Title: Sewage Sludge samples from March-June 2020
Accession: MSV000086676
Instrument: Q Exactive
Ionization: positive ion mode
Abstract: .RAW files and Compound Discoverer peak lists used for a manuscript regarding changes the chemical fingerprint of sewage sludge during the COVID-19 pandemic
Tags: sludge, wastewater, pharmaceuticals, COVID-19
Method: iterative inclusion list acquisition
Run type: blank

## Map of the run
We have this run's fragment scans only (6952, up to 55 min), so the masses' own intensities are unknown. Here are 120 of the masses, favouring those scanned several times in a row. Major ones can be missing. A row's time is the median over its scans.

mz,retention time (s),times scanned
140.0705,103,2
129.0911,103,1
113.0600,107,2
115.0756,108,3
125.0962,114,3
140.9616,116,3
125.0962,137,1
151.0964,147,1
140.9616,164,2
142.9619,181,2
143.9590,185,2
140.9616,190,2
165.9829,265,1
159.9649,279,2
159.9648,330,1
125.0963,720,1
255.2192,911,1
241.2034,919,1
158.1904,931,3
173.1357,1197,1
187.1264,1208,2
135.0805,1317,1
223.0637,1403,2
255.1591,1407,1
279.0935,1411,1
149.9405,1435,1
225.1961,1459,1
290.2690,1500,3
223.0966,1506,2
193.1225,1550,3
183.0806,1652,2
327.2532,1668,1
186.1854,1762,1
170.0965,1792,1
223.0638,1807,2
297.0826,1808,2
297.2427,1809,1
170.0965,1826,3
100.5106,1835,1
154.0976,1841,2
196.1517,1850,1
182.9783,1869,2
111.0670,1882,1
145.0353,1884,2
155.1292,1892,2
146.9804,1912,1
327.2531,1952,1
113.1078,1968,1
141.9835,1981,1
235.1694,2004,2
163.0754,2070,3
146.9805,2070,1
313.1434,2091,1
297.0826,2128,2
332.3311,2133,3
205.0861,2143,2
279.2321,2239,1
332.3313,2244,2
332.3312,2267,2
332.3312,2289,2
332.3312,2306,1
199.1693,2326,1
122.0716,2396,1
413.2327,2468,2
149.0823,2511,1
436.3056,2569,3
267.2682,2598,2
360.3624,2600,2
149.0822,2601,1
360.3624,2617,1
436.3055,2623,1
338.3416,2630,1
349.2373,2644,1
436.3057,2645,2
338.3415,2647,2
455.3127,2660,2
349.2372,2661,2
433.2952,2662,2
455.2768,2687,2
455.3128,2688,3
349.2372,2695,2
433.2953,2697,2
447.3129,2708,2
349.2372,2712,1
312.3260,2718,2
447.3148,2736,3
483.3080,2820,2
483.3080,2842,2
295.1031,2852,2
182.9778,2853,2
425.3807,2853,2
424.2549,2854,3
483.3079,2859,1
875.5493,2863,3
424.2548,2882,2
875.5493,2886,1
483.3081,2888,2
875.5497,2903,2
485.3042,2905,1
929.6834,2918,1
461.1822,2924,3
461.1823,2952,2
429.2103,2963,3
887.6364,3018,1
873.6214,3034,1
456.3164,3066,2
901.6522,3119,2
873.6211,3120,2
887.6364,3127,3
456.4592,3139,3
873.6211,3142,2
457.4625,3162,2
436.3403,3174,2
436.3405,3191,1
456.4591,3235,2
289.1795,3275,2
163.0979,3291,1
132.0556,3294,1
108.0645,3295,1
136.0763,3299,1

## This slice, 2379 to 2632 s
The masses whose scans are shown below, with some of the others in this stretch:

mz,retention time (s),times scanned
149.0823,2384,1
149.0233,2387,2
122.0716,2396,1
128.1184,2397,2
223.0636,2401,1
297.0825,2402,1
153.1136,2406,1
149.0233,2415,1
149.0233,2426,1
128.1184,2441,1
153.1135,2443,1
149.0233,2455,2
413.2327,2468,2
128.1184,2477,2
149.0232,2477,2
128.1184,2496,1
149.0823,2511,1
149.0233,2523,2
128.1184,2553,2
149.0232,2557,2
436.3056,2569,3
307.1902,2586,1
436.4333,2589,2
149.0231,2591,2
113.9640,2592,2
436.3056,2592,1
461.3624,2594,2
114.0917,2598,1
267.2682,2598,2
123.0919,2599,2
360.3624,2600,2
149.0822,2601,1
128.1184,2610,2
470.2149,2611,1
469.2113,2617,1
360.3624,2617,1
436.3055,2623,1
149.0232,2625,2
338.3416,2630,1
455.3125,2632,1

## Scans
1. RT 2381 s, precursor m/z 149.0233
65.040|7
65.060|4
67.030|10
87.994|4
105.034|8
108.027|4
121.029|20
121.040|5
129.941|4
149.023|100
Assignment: The ion is C8H5O3+.
Fragment ions:
  65.040 = C5H5+
  105.034 = C7H5O+
  121.029 = C7H5O2+
  149.023 = C8H5O3+ (precursor)

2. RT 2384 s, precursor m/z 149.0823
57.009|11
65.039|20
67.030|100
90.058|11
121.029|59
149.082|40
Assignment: Likely formula C7H8N4 ([M+H]+, ion C7H9N4+).
Fragment ions:
  65.039 = C5H5+
  67.030 = C3H3N2+
  149.082 = C7H9N4+ (precursor)
Structure candidates for C7H8N4 [M+H]+, most likely first:
  2-methyl-6H-[1,2,4]triazolo[1,5-a][1,3]diazepine, Cc1nc2n(n1)C=CCC=N2: 10%
  (4,6-Dimethylpyrimidin-2-yl)cyanamide, Cc1cc(C)nc(NC#N)n1: 3%
  something else: 87%

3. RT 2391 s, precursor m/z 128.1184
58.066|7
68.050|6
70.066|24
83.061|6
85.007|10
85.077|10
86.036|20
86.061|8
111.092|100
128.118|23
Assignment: The ion is C6H14N3+.
Fragment ions:
  58.066 = C3H8N+
  68.050 = C4H6N+
  70.066 = C4H8N+
  83.061 = C4H7N2+
  85.077 = C4H9N2+
  111.092 = C6H11N2+
  128.118 = C6H14N3+ (precursor)
Structure candidates for C6H13N3 [M+H]+, most likely first:
  3-(3-aminopropylamino)propanenitrile, N#CCCNCCCN: 12%
  (2-methyl-1,4,5,6-tetrahydropyrimidin-6-yl)methanamine, CC1=NCCC(CN)N1: 4%
  something else: 84%

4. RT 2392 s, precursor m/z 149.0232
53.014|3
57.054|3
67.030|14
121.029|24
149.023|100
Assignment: The ion is C8H5O3+.
Fragment ions:
  121.029 = C7H5O2+
  149.023 = C8H5O3+ (precursor)

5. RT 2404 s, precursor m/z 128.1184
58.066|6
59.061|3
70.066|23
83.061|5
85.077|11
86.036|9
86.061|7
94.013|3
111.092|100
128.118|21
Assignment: The ion is C6H14N3+.
Fragment ions:
  58.066 = C3H8N+
  70.066 = C4H8N+
  83.061 = C4H7N2+
  85.077 = C4H9N2+
  111.092 = C6H11N2+
  128.118 = C6H14N3+ (precursor)
Structure candidates for C6H13N3 [M+H]+, most likely first:
  (2-methyl-1,4,5,6-tetrahydropyrimidin-6-yl)methanamine, CC1=NCCC(CN)N1: 6%
  3-(3-aminopropylamino)propanenitrile, N#CCCNCCCN: 6%
  something else: 88%

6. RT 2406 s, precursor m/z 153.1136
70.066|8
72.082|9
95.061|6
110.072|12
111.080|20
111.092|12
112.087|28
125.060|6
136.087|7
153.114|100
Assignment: The ion is C7H13N4+.
Fragment ions:
  70.066 = C4H8N+
  72.082 = C4H10N+
  95.061 = C5H7N2+
  110.072 = C5H8N3+
  111.092 = C6H11N2+
  112.087 = C5H10N3+
  136.087 = C7H10N3+
  153.114 = C7H13N4+ (precursor)

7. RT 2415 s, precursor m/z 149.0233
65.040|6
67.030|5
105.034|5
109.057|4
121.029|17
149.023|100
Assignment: The ion is C8H5O3+.
Fragment ions:
  65.040 = C5H5+
  105.034 = C7H5O+
  121.029 = C7H5O2+
  149.023 = C8H5O3+ (precursor)

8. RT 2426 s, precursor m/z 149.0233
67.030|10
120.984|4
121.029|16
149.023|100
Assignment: The ion is C8H5O3+.
Fragment ions:
  121.029 = C7H5O2+
  149.023 = C8H5O3+ (precursor)

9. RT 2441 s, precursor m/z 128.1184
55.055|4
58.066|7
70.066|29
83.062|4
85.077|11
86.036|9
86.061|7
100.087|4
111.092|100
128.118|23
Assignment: The ion is C6H14N3+.
Fragment ions:
  58.066 = C3H8N+
  70.066 = C4H8N+
  83.062 = C4H7N2+
  85.077 = C4H9N2+
  100.087 = C4H10N3+
  111.092 = C6H11N2+
  128.118 = C6H14N3+ (precursor)
Structure candidates for C6H13N3 [M+H]+, most likely first:
  3-(3-aminopropylamino)propanenitrile, N#CCCNCCCN: 12%
  (2-methyl-1,4,5,6-tetrahydropyrimidin-6-yl)methanamine, CC1=NCCC(CN)N1: 4%
  something else: 84%

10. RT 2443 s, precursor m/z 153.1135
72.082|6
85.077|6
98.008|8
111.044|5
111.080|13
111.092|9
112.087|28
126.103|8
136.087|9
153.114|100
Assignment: The ion is C7H13N4+.
Fragment ions:
  72.082 = C4H10N+
  85.077 = C4H9N2+
  111.092 = C6H11N2+
  112.087 = C5H10N3+
  126.103 = C6H12N3+
  136.087 = C7H10N3+
  153.114 = C7H13N4+ (precursor)

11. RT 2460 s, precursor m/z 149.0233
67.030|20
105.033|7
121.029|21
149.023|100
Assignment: The ion is C8H5O3+.
Fragment ions:
  105.033 = C7H5O+
  121.029 = C7H5O2+
  149.023 = C8H5O3+ (precursor)

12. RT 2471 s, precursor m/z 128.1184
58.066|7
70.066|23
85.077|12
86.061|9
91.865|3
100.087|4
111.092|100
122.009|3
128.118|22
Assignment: The ion is C6H14N3+.
Fragment ions:
  58.066 = C3H8N+
  70.066 = C4H8N+
  85.077 = C4H9N2+
  111.092 = C6H11N2+
  128.118 = C6H14N3+ (precursor)
Structure candidates for C6H13N3 [M+H]+, most likely first:
  (2-methyl-1,4,5,6-tetrahydropyrimidin-6-yl)methanamine, CC1=NCCC(CN)N1: 6%
  3-(3-aminopropylamino)propanenitrile, N#CCCNCCCN: 6%
  something else: 88%

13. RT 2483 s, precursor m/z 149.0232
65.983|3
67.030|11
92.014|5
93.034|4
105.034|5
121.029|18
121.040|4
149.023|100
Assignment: The ion is C8H5O3+.
Fragment ions:
  93.034 = C6H5O+
  105.034 = C7H5O+
  121.029 = C7H5O2+
  149.023 = C8H5O3+ (precursor)

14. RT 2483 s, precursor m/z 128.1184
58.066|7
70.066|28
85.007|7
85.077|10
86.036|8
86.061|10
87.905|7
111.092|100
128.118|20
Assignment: The ion is C6H14N3+.
Fragment ions:
  58.066 = C3H8N+
  70.066 = C4H8N+
  85.077 = C4H9N2+
  111.092 = C6H11N2+
  128.118 = C6H14N3+ (precursor)
Structure candidates for C6H13N3 [M+H]+, most likely first:
  3-(3-aminopropylamino)propanenitrile, N#CCCNCCCN: 12%
  (2-methyl-1,4,5,6-tetrahydropyrimidin-6-yl)methanamine, CC1=NCCC(CN)N1: 4%
  something else: 84%

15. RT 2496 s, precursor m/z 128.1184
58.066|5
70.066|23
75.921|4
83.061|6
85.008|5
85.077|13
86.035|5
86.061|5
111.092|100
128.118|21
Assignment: The ion is C6H14N3+.
Fragment ions:
  58.066 = C3H8N+
  70.066 = C4H8N+
  83.061 = C4H7N2+
  85.077 = C4H9N2+
  111.092 = C6H11N2+
  128.118 = C6H14N3+ (precursor)
Structure candidates for C6H13N3 [M+H]+, most likely first:
  2-(2-methyl-4,5-dihydroimidazol-1-yl)ethanamine, CC1=NCCN1CCN: 10%
  something else: 90%

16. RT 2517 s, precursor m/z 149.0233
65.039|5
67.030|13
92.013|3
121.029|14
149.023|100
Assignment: The ion is C8H5O3+.
Fragment ions:
  65.039 = C5H5+
  121.029 = C7H5O2+
  149.023 = C8H5O3+ (precursor)

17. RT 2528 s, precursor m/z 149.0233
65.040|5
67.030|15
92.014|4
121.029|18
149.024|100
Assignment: The ion is C8H5O3+.
Fragment ions:
  65.040 = C5H5+
  121.029 = C7H5O2+
  149.024 = C8H5O3+ (precursor)

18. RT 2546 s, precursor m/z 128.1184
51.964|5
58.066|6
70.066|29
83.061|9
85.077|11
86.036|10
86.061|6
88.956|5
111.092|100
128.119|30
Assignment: The ion is C6H14N3+.
Fragment ions:
  58.066 = C3H8N+
  70.066 = C4H8N+
  83.061 = C4H7N2+
  85.077 = C4H9N2+
  111.092 = C6H11N2+
  128.119 = C6H14N3+ (precursor)
Structure candidates for C6H13N3 [M+H]+, most likely first:
  3-(3-aminopropylamino)propanenitrile, N#CCCNCCCN: 12%
  (2-methyl-1,4,5,6-tetrahydropyrimidin-6-yl)methanamine, CC1=NCCC(CN)N1: 4%
  something else: 84%

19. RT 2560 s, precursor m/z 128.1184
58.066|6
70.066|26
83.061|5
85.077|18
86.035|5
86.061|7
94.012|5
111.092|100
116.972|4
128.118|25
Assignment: The ion is C6H14N3+.
Fragment ions:
  58.066 = C3H8N+
  70.066 = C4H8N+
  83.061 = C4H7N2+
  85.077 = C4H9N2+
  111.092 = C6H11N2+
  128.118 = C6H14N3+ (precursor)
Structure candidates for C6H13N3 [M+H]+, most likely first:
  3-(3-aminopropylamino)propanenitrile, N#CCCNCCCN: 12%
  (2-methyl-1,4,5,6-tetrahydropyrimidin-6-yl)methanamine, CC1=NCCC(CN)N1: 4%
  something else: 84%

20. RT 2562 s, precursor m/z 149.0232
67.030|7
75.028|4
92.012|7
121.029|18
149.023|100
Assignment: The ion is C8H5O3+. May be an in-source fragment.
Fragment ions:
  121.029 = C7H5O2+
  149.023 = C8H5O3+ (precursor)

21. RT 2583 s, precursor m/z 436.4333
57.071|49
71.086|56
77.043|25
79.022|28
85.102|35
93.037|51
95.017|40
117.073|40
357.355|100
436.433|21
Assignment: Not annotated.

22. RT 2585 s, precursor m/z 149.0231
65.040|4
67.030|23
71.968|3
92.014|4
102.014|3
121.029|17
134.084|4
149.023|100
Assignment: Best ion formula, uncertain: C8H5O3+. May be an in-source fragment.

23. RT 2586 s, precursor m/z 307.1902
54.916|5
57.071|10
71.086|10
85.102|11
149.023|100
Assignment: Likely formula C18H26O4 ([M+H]+, ion C18H27O4+). Class: Benzene and substituted derivatives.
Fragment ions:
  57.071 = C4H9+
  71.086 = C5H11+
  85.102 = C6H13+
  149.023 = C8H5O3+

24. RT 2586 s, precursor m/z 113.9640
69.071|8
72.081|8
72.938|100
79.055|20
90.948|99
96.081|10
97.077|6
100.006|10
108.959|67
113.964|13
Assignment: Probably not a sample metabolite as such: iron adduct ion, FeC2H4NO+.

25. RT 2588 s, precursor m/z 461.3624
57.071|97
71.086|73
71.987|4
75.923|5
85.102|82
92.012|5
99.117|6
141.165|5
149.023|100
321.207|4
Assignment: [M+H]+ of C29H48O4; a weak lead is CC(C)CCCCCCCCOC(=O)c1ccccc1C(=O)OCCCCCCCC(C)C or something close to it.
Fragment ions:
  57.071 = C4H9+
  71.086 = C5H11+
  85.102 = C6H13+
  99.117 = C7H15+
  141.165 = C10H21+
  149.023 = C8H5O3+
  321.207 = C19H29O4+
Structure candidates for C29H48O4 [M+H]+, most likely first:
  CC(C)CCCCCCCCOC(=O)c1ccccc1C(=O)OCCCCCCCC(C)C: 16%
  1-O-decyl 2-O-undecyl benzene-1,2-dicarboxylate, CCCCCCCCCCCOC(=O)c1ccccc1C(=O)OCCCCCCCCCC: 8%
  CC(C)CCCCCCCCCCOC(=O)c1ccccc1C(=O)OCCCCCC(C)C: 5%
  1-O-decyl 2-O-(9-methyldecyl) benzene-1,2-dicarboxylate, CCCCCCCCCCOC(=O)c1ccccc1C(=O)OCCCCCCCCC(C)C: 4%
  2-O-(8-methylnonyl) 1-O-undecyl benzene-1,2-dicarboxylate, CCCCCCCCCCCOC(=O)c1ccccc1C(=O)OCCCCCCCC(C)C: 3%
  something else: 64%

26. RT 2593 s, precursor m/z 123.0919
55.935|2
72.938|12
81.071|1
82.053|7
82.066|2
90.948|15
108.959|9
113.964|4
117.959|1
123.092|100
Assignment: Best ion formula, uncertain: C7H11N2+. The call may need more than this one scan.

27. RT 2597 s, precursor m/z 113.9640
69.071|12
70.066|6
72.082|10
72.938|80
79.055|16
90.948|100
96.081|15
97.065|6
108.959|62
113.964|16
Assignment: Probably not a sample metabolite as such: iron adduct ion, FeC2H4NO+.

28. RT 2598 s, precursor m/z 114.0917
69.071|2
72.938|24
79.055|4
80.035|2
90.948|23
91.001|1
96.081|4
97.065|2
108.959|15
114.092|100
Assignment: Best ion formula, uncertain: C6H12NO+.

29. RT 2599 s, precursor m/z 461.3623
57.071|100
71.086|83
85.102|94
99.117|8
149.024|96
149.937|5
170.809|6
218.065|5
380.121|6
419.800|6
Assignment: [M+H]+ of C29H48O4; a weak lead is CC(C)CCCCCCCCOC(=O)c1ccccc1C(=O)OCCCCCCCC(C)C or something close to it. Class: Benzene and substituted derivatives.
Fragment ions:
  57.071 = C4H9+
  71.086 = C5H11+
  85.102 = C6H13+
  99.117 = C7H15+
  149.024 = C8H5O3+
Structure candidates for C29H48O4 [M+H]+, most likely first:
  CC(C)CCCCCCCCOC(=O)c1ccccc1C(=O)OCCCCCCCC(C)C: 16%
  1-O-decyl 2-O-undecyl benzene-1,2-dicarboxylate, CCCCCCCCCCCOC(=O)c1ccccc1C(=O)OCCCCCCCCCC: 8%
  CC(C)CCCCCCCCCCOC(=O)c1ccccc1C(=O)OCCCCCC(C)C: 5%
  1-O-decyl 2-O-(9-methyldecyl) benzene-1,2-dicarboxylate, CCCCCCCCCCOC(=O)c1ccccc1C(=O)OCCCCCCCCC(C)C: 4%
  2-O-(8-methylnonyl) 1-O-undecyl benzene-1,2-dicarboxylate, CCCCCCCCCCCOC(=O)c1ccccc1C(=O)OCCCCCCCC(C)C: 3%
  something else: 64%

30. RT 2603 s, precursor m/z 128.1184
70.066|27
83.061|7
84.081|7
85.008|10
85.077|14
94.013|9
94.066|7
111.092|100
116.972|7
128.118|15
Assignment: The ion is C6H14N3+.
Fragment ions:
  70.066 = C4H8N+
  83.061 = C4H7N2+
  84.081 = C5H10N+
  85.077 = C4H9N2+
  111.092 = C6H11N2+
  128.118 = C6H14N3+ (precursor)
Structure candidates for C6H13N3 [M+H]+, most likely first:
  3-(3-aminopropylamino)propanenitrile, N#CCCNCCCN: 11%
  (2-methyl-1,4,5,6-tetrahydropyrimidin-6-yl)methanamine, CC1=NCCC(CN)N1: 4%
  something else: 85%

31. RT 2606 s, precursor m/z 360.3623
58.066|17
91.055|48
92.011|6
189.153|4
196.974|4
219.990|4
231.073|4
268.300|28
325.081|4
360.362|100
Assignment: Cetalkonium, CCCCCCCCCCCCCCCC[N+](C)(C)Cc1ccccc1 or a close isomer (C25H46N, [M]+). Class: Benzene and substituted derivatives.
Fragment ions:
  58.066 = C3H8N+
  91.055 = C7H7+
  360.362 = C25H46N+ (precursor)

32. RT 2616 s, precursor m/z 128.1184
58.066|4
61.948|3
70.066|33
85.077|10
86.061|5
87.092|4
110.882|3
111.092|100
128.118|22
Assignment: The ion is C6H14N3+.
Fragment ions:
  70.066 = C4H8N+
  85.077 = C4H9N2+
  111.092 = C6H11N2+
  128.118 = C6H14N3+ (precursor)
Structure candidates for C6H13N3 [M+H]+, most likely first:
  (2-methyl-1,4,5,6-tetrahydropyrimidin-6-yl)methanamine, CC1=NCCC(CN)N1: 6%
  3-(3-aminopropylamino)propanenitrile, N#CCCNCCCN: 6%
  something else: 88%

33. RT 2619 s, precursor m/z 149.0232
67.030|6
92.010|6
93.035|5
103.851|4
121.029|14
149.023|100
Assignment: The ion is C8H5O3+. May be an in-source fragment.
Fragment ions:
  93.035 = C6H5O+
  121.029 = C7H5O2+
  149.023 = C8H5O3+ (precursor)

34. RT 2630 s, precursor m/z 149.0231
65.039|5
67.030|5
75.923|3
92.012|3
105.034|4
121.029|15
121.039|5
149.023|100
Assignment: The ion is C8H5O3+. May be an in-source fragment.
Fragment ions:
  65.039 = C5H5+
  105.034 = C7H5O+
  121.029 = C7H5O2+
  149.023 = C8H5O3+ (precursor)

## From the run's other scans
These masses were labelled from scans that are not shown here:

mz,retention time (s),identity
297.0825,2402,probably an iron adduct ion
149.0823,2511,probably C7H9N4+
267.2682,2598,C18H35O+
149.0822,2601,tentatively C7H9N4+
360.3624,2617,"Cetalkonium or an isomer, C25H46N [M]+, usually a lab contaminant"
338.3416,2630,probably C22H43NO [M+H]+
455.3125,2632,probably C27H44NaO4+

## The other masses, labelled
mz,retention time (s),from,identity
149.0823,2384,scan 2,probably C7H8N4 [M+H]+
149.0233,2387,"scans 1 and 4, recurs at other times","C8H5O3+ (perhaps background, or a peak's tail)"
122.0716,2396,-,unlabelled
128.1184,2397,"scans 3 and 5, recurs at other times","C6H14N3+ (perhaps background, or a peak's tail)"
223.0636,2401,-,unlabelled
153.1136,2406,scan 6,C7H13N4+
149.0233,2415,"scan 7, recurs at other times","C8H5O3+ (perhaps background, or a peak's tail)"
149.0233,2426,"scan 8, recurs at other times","C8H5O3+ (perhaps background, or a peak's tail)"
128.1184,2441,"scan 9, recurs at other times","C6H14N3+ (perhaps background, or a peak's tail)"
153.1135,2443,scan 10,C7H13N4+
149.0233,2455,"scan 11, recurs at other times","C8H5O3+ (perhaps background, or a peak's tail)"
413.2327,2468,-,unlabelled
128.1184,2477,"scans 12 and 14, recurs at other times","C6H14N3+ (perhaps background, or a peak's tail)"
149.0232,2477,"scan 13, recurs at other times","C8H5O3+ (perhaps background, or a peak's tail)"
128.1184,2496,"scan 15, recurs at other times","C6H14N3+ (perhaps background, or a peak's tail)"
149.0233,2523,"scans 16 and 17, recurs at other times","C8H5O3+ (perhaps background, or a peak's tail)"
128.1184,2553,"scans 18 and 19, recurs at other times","C6H14N3+ (perhaps background, or a peak's tail)"
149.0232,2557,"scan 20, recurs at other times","C8H5O3+ (perhaps background, or a peak's tail)"
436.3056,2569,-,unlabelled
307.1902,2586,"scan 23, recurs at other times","probably C18H26O4 [M+H]+ (perhaps background, or a peak's tail)"
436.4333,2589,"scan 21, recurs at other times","unlabelled (perhaps background, or a peak's tail)"
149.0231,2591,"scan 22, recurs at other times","tentatively C8H5O3+ (perhaps background, or a peak's tail)"
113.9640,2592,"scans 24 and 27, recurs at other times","probably an iron adduct ion (perhaps background, or a peak's tail)"
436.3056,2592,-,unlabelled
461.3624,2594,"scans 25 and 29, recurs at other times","tentatively CC(C)CCCCCCCCOC(=O)c1ccccc1C(=O)OCCCCCCCC(C)C or an isomer, C29H48O4 [M+H]+, usually a lab contaminant (perhaps background, or a peak's tail)"
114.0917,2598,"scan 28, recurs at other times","tentatively C6H12NO+ (perhaps background, or a peak's tail)"
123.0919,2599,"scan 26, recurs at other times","tentatively C7H11N2+ (perhaps background, or a peak's tail)"
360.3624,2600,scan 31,"Cetalkonium or an isomer, C25H46N [M]+, usually a lab contaminant"
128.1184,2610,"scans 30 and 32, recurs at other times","C6H14N3+ (perhaps background, or a peak's tail)"
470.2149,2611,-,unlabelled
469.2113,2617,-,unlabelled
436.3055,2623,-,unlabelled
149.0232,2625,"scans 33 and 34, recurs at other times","C8H5O3+ (perhaps background, or a peak's tail)"